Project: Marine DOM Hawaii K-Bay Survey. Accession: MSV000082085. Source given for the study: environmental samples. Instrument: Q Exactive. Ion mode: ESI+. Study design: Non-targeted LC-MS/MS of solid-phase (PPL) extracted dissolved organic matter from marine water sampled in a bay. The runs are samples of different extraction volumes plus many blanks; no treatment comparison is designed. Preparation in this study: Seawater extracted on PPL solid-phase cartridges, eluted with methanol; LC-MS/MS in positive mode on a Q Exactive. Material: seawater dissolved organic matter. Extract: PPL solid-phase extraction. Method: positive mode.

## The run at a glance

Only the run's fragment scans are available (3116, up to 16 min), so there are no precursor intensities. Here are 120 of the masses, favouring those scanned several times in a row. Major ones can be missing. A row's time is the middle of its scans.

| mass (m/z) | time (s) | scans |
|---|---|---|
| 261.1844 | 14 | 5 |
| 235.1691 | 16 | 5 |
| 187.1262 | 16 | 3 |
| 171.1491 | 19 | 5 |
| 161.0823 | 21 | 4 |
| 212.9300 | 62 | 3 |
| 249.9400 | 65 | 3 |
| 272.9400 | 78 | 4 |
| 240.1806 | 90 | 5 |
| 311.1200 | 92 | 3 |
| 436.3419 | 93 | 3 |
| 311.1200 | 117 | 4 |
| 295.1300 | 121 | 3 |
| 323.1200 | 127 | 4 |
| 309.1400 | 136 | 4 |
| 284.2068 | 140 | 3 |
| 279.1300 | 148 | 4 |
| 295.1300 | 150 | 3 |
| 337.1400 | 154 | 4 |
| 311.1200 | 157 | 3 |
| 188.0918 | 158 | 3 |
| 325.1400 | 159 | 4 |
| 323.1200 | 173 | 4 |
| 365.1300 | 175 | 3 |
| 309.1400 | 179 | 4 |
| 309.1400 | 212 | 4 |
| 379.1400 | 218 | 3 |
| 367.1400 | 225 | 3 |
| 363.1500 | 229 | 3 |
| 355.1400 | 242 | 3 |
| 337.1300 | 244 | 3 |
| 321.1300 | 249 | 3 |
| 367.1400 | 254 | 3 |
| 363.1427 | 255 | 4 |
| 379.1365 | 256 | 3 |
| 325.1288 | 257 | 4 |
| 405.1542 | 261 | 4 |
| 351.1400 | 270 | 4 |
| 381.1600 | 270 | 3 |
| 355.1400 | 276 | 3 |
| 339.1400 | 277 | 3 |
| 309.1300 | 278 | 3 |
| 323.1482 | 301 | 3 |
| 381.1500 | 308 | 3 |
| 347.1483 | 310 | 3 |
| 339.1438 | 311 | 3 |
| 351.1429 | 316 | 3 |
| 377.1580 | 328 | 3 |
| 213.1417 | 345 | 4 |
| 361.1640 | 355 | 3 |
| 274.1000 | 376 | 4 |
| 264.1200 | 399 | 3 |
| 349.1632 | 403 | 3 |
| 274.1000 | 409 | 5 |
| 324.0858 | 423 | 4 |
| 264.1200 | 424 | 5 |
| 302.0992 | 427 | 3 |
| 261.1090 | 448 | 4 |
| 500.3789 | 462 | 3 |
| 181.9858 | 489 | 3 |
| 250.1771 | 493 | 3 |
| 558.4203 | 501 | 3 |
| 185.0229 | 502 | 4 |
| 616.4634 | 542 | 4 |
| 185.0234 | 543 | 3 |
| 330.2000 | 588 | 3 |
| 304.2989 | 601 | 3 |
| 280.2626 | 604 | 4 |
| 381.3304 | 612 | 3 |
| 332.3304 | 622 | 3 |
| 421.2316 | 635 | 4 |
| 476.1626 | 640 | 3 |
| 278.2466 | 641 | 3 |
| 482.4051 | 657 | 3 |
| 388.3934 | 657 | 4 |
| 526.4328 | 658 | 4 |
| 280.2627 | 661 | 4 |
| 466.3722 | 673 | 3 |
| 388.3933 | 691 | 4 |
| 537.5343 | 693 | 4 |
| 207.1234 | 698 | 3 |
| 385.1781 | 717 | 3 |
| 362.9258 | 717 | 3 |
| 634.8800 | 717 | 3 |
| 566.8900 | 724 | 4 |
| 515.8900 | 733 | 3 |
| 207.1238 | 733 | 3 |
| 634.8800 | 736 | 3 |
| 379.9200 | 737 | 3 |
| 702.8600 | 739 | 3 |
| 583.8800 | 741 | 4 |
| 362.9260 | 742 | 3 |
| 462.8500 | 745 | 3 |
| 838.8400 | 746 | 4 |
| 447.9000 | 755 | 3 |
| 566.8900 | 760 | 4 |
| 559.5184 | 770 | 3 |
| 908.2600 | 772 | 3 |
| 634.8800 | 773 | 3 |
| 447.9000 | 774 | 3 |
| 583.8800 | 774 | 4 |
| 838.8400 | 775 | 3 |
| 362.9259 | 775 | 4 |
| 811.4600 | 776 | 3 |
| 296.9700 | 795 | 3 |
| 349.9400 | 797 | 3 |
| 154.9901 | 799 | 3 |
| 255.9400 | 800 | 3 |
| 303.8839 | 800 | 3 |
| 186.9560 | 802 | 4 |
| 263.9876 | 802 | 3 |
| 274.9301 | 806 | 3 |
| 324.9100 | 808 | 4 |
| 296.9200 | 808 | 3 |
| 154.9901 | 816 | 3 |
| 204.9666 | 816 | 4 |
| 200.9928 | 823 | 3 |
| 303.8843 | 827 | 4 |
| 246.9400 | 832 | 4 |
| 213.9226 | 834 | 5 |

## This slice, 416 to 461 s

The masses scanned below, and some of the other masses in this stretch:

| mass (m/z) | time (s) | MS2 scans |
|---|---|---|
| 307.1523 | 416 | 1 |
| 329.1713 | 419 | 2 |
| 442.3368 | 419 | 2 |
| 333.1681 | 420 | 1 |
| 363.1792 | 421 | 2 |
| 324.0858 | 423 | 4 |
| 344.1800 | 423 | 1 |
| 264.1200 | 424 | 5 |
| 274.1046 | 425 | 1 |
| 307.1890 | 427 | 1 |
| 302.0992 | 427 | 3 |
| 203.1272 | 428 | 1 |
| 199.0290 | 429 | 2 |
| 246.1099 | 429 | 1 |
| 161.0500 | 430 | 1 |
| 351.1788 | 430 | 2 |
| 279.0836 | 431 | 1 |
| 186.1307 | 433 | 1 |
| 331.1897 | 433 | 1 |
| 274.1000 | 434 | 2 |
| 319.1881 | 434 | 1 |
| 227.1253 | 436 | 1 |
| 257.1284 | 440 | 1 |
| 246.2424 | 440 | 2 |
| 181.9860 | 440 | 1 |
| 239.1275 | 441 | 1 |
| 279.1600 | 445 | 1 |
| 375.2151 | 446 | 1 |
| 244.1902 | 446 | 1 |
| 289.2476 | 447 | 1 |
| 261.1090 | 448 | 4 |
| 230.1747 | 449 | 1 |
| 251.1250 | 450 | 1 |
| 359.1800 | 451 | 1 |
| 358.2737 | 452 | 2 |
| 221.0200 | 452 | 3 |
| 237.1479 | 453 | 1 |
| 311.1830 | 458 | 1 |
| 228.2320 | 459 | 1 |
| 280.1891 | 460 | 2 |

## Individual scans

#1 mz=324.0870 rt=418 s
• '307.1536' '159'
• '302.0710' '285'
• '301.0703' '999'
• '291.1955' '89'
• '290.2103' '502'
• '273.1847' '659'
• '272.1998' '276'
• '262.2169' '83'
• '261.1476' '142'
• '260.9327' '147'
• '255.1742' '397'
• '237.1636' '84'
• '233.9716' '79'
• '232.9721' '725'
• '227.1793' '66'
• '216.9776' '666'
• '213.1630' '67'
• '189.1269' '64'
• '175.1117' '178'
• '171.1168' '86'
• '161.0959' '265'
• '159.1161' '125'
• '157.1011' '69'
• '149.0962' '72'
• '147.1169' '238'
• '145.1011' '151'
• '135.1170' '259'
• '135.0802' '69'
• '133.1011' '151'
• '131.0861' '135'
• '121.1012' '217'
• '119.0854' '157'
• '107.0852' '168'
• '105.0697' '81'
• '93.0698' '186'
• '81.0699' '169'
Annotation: Small ions: 121.1012 C9H13+, 119.0854 C9H11+, 107.0852 C8H11+, 105.0697 C8H9+, 93.0698 C7H9+, 81.0699 C6H9+.

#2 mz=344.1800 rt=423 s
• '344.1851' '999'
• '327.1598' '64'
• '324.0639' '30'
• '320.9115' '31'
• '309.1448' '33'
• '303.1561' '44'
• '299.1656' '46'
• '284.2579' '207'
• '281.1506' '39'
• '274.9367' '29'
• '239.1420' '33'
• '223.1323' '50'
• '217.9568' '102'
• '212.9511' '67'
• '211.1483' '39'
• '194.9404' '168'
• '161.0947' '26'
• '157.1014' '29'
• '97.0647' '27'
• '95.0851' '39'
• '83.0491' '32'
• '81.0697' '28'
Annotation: Small ions: 157.1014 C12H13+, 95.0851 C7H11+, 83.0491 C5H7O+, 81.0697 C6H9+.

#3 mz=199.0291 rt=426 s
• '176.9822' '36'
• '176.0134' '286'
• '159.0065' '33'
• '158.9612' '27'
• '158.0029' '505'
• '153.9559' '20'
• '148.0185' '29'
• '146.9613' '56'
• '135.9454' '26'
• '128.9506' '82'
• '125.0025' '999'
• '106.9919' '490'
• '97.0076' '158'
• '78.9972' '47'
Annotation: Reads as inorganic or metal-containing ion. This scan alone may not settle the call. (p = 0.78)

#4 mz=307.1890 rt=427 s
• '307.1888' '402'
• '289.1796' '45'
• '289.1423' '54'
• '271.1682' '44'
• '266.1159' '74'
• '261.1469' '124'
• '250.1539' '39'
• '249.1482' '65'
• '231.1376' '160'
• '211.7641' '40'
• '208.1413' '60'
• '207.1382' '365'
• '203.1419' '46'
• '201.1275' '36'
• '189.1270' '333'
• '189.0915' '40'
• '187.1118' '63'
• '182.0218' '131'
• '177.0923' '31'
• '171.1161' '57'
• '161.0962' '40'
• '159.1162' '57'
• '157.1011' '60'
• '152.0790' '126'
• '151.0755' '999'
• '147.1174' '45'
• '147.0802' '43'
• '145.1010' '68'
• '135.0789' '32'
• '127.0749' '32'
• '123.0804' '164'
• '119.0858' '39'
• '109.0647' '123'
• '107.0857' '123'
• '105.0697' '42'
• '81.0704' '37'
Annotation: Ion formula C18H27O4+; adduct and structure open. (p = 1.00).
Fragment ions:
  m/z 105.0697 C8H9+
  m/z 107.0857 C8H11+
  m/z 109.0647 C7H9O+
  m/z 123.0804 C8H11O+
  m/z 145.1010 C11H13+
  m/z 147.0802 C10H11O+
  m/z 147.1174 C11H15+
  m/z 151.0755 C9H11O2+
  m/z 157.1011 C12H13+
  m/z 159.1162 C12H15+
  m/z 171.1161 C13H15+
  m/z 187.1118 C13H15O+
  m/z 189.0915 C12H13O2+
  m/z 189.1270 C13H17O+
  m/z 207.1382 C13H19O2+
  m/z 231.1376 C15H19O2+ (C3H8O2 lost)
  m/z 249.1482 C15H21O3+ (C3H6O lost)
  m/z 271.1682 C18H23O2+ (2 H2O lost)
  m/z 289.1796 C18H25O3+ (H2O lost)
  m/z 307.1888 C18H27O4+ precursor

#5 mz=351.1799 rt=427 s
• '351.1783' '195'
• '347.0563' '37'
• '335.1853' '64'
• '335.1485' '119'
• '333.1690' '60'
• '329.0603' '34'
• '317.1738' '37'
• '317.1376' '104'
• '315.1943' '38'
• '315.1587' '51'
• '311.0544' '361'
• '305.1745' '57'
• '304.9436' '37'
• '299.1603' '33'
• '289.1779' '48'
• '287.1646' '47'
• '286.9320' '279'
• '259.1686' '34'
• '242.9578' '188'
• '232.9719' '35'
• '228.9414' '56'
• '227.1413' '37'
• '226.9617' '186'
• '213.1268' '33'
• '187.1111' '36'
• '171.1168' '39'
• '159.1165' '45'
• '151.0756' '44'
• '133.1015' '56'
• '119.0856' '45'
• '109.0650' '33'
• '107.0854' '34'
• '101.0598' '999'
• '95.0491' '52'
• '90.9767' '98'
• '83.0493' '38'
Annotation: Best ion formula, uncertain: C19H27O6+. This scan alone may not settle the call. (p = 0.85).
Fragment ions:
  m/z 95.0491 C6H7O+
  m/z 101.0598 C5H9O2+
  m/z 119.0856 C9H11+
  m/z 133.1015 C10H13+
  m/z 151.0756 C9H11O2+
  m/z 159.1165 C12H15+
  m/z 287.1646 C18H23O3+ (CH2O2 + H2O lost)
  m/z 305.1745 C18H25O4+ (CH2O2 lost)
  m/z 315.1587 C19H23O4+ (2 H2O lost)
  m/z 317.1376 C18H21O5+
  m/z 333.1690 C19H25O5+ (H2O lost)
  m/z 335.1485 C18H23O6+ (CH4 lost)
  m/z 351.1783 C19H27O6+ precursor

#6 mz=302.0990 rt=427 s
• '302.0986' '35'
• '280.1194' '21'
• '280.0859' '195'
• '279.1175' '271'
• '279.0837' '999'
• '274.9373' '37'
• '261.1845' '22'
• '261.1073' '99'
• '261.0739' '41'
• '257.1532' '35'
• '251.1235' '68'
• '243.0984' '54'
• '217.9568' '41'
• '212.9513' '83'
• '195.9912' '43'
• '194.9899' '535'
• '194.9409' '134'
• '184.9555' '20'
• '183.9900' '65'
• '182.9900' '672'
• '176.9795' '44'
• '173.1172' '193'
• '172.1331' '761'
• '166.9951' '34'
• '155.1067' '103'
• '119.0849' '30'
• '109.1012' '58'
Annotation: Small ions: 155.1067 C9H15O2+, 109.1012 C8H13+.

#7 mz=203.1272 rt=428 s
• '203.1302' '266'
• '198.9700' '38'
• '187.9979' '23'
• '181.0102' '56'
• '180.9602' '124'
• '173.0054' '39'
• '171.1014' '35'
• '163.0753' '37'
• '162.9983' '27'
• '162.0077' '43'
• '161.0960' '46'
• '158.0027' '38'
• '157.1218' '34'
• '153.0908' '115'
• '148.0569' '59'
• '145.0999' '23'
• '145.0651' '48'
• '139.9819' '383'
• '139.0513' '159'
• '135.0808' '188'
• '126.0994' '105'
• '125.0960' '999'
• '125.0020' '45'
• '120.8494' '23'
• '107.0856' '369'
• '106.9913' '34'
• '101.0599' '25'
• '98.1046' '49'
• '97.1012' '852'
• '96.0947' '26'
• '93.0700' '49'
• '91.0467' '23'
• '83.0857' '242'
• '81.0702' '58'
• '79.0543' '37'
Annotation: Ion C10H19O4+, likely [M+H]+ of C10H18O4; structure open. (p = 0.94).
Fragment ions:
  m/z 81.0702 C6H9+
  m/z 83.0857 C6H11+
  m/z 93.0700 C7H9+
  m/z 97.1012 C7H13+
  m/z 107.0856 C8H11+
  m/z 125.0960 C8H13O+ (C2H6O3 lost)
  m/z 135.0808 C9H11O+
  m/z 153.0908 C9H13O2+
  m/z 203.1302 C10H19O4+ precursor
Ranked candidates for C10H18O4 [M+H]+:
  COC(=O)CCCCCCCC(=O)O 0.34
  Sebacic acid, O=C(O)CCCCCCCCC(=O)O 0.10
  none of these 0.56

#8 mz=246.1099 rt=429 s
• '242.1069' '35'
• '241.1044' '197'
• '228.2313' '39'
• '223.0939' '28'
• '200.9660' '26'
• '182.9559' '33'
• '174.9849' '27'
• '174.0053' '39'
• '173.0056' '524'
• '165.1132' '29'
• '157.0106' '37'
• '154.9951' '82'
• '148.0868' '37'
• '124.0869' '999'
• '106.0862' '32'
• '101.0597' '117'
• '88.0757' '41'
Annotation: Ion formula C12H17NNaO3+; adduct and structure open. This ion alone may not settle the call.

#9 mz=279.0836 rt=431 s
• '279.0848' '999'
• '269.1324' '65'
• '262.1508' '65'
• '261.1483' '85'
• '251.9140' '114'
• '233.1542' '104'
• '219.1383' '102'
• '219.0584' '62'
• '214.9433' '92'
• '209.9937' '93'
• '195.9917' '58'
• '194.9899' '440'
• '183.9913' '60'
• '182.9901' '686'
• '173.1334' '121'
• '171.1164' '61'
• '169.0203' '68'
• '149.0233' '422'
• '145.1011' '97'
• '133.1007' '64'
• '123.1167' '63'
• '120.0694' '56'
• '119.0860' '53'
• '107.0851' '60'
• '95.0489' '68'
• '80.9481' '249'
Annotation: Best ion formula, uncertain: C12H16NaO6+. (p = 0.72).
Fragment ions:
  m/z 95.0489 C6H7O+
  m/z 107.0851 C8H11+
  m/z 119.0860 C9H11+
  m/z 123.1167 C9H15+
  m/z 133.1007 C10H13+
  m/z 149.0233 C8H5O3+
  m/z 182.9901 C5H4NaO6+ (C7H12 lost)
  m/z 194.9899 C6H4NaO6+ (C6H12 lost)
  m/z 279.0848 C12H16NaO6+ precursor

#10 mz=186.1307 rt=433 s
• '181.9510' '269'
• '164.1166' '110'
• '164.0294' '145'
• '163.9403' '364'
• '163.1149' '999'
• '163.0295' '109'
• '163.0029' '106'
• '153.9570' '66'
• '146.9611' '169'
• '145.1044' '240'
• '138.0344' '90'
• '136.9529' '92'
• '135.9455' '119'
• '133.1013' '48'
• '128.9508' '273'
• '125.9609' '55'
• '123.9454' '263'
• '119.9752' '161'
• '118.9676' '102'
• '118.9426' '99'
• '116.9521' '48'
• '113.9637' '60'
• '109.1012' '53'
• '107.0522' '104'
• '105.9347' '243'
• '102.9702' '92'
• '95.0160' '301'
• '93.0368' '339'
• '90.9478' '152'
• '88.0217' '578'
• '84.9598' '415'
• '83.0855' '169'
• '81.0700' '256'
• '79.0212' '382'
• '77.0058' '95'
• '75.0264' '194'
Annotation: Best ion formula, uncertain: C10H20NS+. Much of the strong signal is not assigned to this ion.

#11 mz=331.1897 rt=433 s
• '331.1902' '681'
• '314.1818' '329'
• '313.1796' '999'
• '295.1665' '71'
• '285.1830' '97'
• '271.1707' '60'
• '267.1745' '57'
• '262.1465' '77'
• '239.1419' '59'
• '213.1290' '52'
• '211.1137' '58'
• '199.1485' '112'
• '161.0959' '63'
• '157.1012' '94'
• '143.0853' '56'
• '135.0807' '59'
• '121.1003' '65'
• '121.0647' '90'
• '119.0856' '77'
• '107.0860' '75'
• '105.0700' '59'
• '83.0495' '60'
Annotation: Ion formula C20H27O4+; adduct and structure open. (p = 0.99).
Fragment ions:
  m/z 83.0495 C5H7O+
  m/z 105.0700 C8H9+
  m/z 107.0860 C8H11+
  m/z 119.0856 C9H11+
  m/z 121.0647 C8H9O+
  m/z 121.1003 C9H13+
  m/z 135.0807 C9H11O+
  m/z 143.0853 C11H11+
  m/z 157.1012 C12H13+
  m/z 161.0959 C11H13O+
  m/z 199.1485 C15H19+
  m/z 239.1419 C17H19O+ (C3H8O3 lost)
  m/z 267.1745 C19H23O+ (CH2O2 + H2O lost)
  m/z 271.1707 C18H23O2+ (C2H4O2 lost)
  m/z 313.1796 C20H25O3+ (H2O lost)
  m/z 331.1902 C20H27O4+ precursor

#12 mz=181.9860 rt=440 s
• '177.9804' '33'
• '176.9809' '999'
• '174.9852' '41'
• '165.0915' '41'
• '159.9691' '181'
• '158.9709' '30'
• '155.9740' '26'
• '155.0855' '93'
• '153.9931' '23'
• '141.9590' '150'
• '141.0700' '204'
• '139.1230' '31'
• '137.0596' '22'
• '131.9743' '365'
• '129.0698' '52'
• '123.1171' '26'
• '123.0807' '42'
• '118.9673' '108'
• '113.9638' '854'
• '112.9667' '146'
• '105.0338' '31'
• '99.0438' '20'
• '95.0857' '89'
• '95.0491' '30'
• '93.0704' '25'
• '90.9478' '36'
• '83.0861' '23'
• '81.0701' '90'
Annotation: Reads as inorganic or metal-containing ion. (p = 0.80)

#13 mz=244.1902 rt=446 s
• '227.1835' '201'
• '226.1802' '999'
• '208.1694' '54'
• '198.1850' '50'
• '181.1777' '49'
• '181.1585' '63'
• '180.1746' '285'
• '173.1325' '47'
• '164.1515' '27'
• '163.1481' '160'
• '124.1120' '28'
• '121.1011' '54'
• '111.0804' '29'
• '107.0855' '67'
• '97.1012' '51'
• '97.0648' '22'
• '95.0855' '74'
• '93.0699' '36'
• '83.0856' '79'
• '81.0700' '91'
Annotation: Ion C13H26NO3+, likely [M+H]+ of C13H25NO3; structure open. (p = 0.97). Likely class: Fatty Acyls.
Fragment ions:
  m/z 81.0700 C6H9+
  m/z 83.0856 C6H11+
  m/z 95.0855 C7H11+
  m/z 97.1012 C7H13+
  m/z 107.0855 C8H11+
  m/z 121.1011 C9H13+
  m/z 163.1481 C12H19+
  m/z 173.1325 C13H17+
  m/z 180.1746 C12H22N+ (CH2O2 + H2O lost)
  m/z 181.1585 C12H21O+ (CH5NO2 lost)
  m/z 198.1850 C12H24NO+ (CH2O2 lost)
  m/z 208.1694 C13H22NO+ (2 H2O lost)
  m/z 226.1802 C13H24NO2+ (H2O lost)
Ranked candidates for C13H25NO3 [M+H]+:
  13-amino-13-oxotridecanoic acid, NC(=O)CCCCCCCCCCCC(=O)O (in silico) 0.21
  none of these 0.79

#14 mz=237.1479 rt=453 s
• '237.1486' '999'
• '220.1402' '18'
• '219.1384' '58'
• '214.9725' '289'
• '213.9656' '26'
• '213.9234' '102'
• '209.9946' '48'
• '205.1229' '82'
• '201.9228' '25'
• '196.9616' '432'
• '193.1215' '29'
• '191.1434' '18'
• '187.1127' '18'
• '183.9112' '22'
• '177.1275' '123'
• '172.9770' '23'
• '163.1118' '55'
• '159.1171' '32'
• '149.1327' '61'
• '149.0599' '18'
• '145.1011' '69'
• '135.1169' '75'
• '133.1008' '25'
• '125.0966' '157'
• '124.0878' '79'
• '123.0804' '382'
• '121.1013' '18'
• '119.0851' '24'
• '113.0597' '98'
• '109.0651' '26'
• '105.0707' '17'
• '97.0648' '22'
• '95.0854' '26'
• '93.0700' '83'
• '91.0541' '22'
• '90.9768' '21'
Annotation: Ion C14H21O3+, likely [M+H]+ of C14H20O3; structure open. (p = 0.85).
Fragment ions:
  m/z 91.0541 C7H7+
  m/z 93.0700 C7H9+
  m/z 95.0854 C7H11+
  m/z 97.0648 C6H9O+
  m/z 105.0707 C8H9+
  m/z 109.0651 C7H9O+
  m/z 113.0597 C6H9O2+
  m/z 119.0851 C9H11+
  m/z 121.1013 C9H13+
  m/z 123.0804 C8H11O+
  m/z 125.0966 C8H13O+
  m/z 133.1008 C10H13+
  m/z 135.1169 C10H15+
  m/z 145.1011 C11H13+ (C3H8O3 lost)
  m/z 149.0599 C9H9O2+ (C5H12O lost)
  m/z 149.1327 C11H17+ (C3H4O3 lost)
  m/z 159.1171 C12H15+ (C2H6O3 lost)
  m/z 163.1118 C11H15O+ (C3H6O2 lost)
  m/z 177.1275 C12H17O+ (C2H4O2 lost)
  m/z 187.1127 C13H15O+
  m/z 191.1434 C13H19O+ (CH2O2 lost)
  m/z 193.1215 C12H17O2+ (C2H4O lost)
  m/z 205.1229 C13H17O2+ (CH4O lost)
  m/z 219.1384 C14H19O2+ (H2O lost)
  m/z 237.1486 C14H21O3+ precursor

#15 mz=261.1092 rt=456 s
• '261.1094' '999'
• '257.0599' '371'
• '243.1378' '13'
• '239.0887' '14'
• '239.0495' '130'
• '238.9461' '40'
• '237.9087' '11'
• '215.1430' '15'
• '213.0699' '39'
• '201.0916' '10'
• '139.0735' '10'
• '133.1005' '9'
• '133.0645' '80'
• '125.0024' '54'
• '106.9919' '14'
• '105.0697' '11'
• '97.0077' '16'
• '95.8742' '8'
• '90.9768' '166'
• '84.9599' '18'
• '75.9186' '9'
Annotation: Ion formula C13H18NaO4+; adduct and structure open. This ion alone may not settle the call.

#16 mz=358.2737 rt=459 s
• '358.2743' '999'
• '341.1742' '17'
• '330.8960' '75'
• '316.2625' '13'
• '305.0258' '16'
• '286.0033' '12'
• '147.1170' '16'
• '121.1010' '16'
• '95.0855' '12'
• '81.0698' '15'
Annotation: Losses from the precursor: C2H2O to 316.2625. Small ions: 147.1170 C11H15+, 121.1010 C9H13+, 95.0855 C7H11+, 81.0698 C6H9+.

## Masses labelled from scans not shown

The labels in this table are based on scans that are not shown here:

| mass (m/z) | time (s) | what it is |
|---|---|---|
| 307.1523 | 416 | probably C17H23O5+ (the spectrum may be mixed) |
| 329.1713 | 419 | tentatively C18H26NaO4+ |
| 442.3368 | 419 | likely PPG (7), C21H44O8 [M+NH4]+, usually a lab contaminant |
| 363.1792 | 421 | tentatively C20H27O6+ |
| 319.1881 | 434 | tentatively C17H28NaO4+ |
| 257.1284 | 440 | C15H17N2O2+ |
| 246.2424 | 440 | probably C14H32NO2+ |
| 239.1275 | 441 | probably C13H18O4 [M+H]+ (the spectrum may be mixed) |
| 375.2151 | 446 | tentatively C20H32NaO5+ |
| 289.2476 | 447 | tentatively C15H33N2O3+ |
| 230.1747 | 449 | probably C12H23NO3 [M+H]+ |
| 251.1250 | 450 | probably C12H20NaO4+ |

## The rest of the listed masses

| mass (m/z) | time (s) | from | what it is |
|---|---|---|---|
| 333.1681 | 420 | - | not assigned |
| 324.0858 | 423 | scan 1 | not assigned |
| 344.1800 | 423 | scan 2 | not assigned |
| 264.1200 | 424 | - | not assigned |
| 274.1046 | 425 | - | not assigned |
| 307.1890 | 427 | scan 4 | C18H27O4+ |
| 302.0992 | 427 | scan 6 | not assigned |
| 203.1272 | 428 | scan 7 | probably C10H18O4 [M+H]+ |
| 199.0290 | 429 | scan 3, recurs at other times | probably an inorganic or metal-containing ion (perhaps background, or a peak's tail) |
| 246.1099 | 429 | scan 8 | probably C12H17NNaO3+ |
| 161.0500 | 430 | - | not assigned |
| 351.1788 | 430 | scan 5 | tentatively C19H27O6+ |
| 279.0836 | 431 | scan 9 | tentatively C12H16NaO6+ |
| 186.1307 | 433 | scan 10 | tentatively C10H20NS+ (the spectrum may be mixed) |
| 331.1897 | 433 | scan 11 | C20H27O4+ |
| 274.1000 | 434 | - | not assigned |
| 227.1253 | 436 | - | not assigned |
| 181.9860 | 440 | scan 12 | probably an inorganic or metal-containing ion |
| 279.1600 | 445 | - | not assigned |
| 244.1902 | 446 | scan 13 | probably C13H25NO3 [M+H]+ |
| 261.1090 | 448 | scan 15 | probably C13H18NaO4+ |
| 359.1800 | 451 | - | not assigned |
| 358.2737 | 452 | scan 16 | not assigned |
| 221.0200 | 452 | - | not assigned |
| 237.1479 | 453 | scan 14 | probably C14H20O3 [M+H]+ |
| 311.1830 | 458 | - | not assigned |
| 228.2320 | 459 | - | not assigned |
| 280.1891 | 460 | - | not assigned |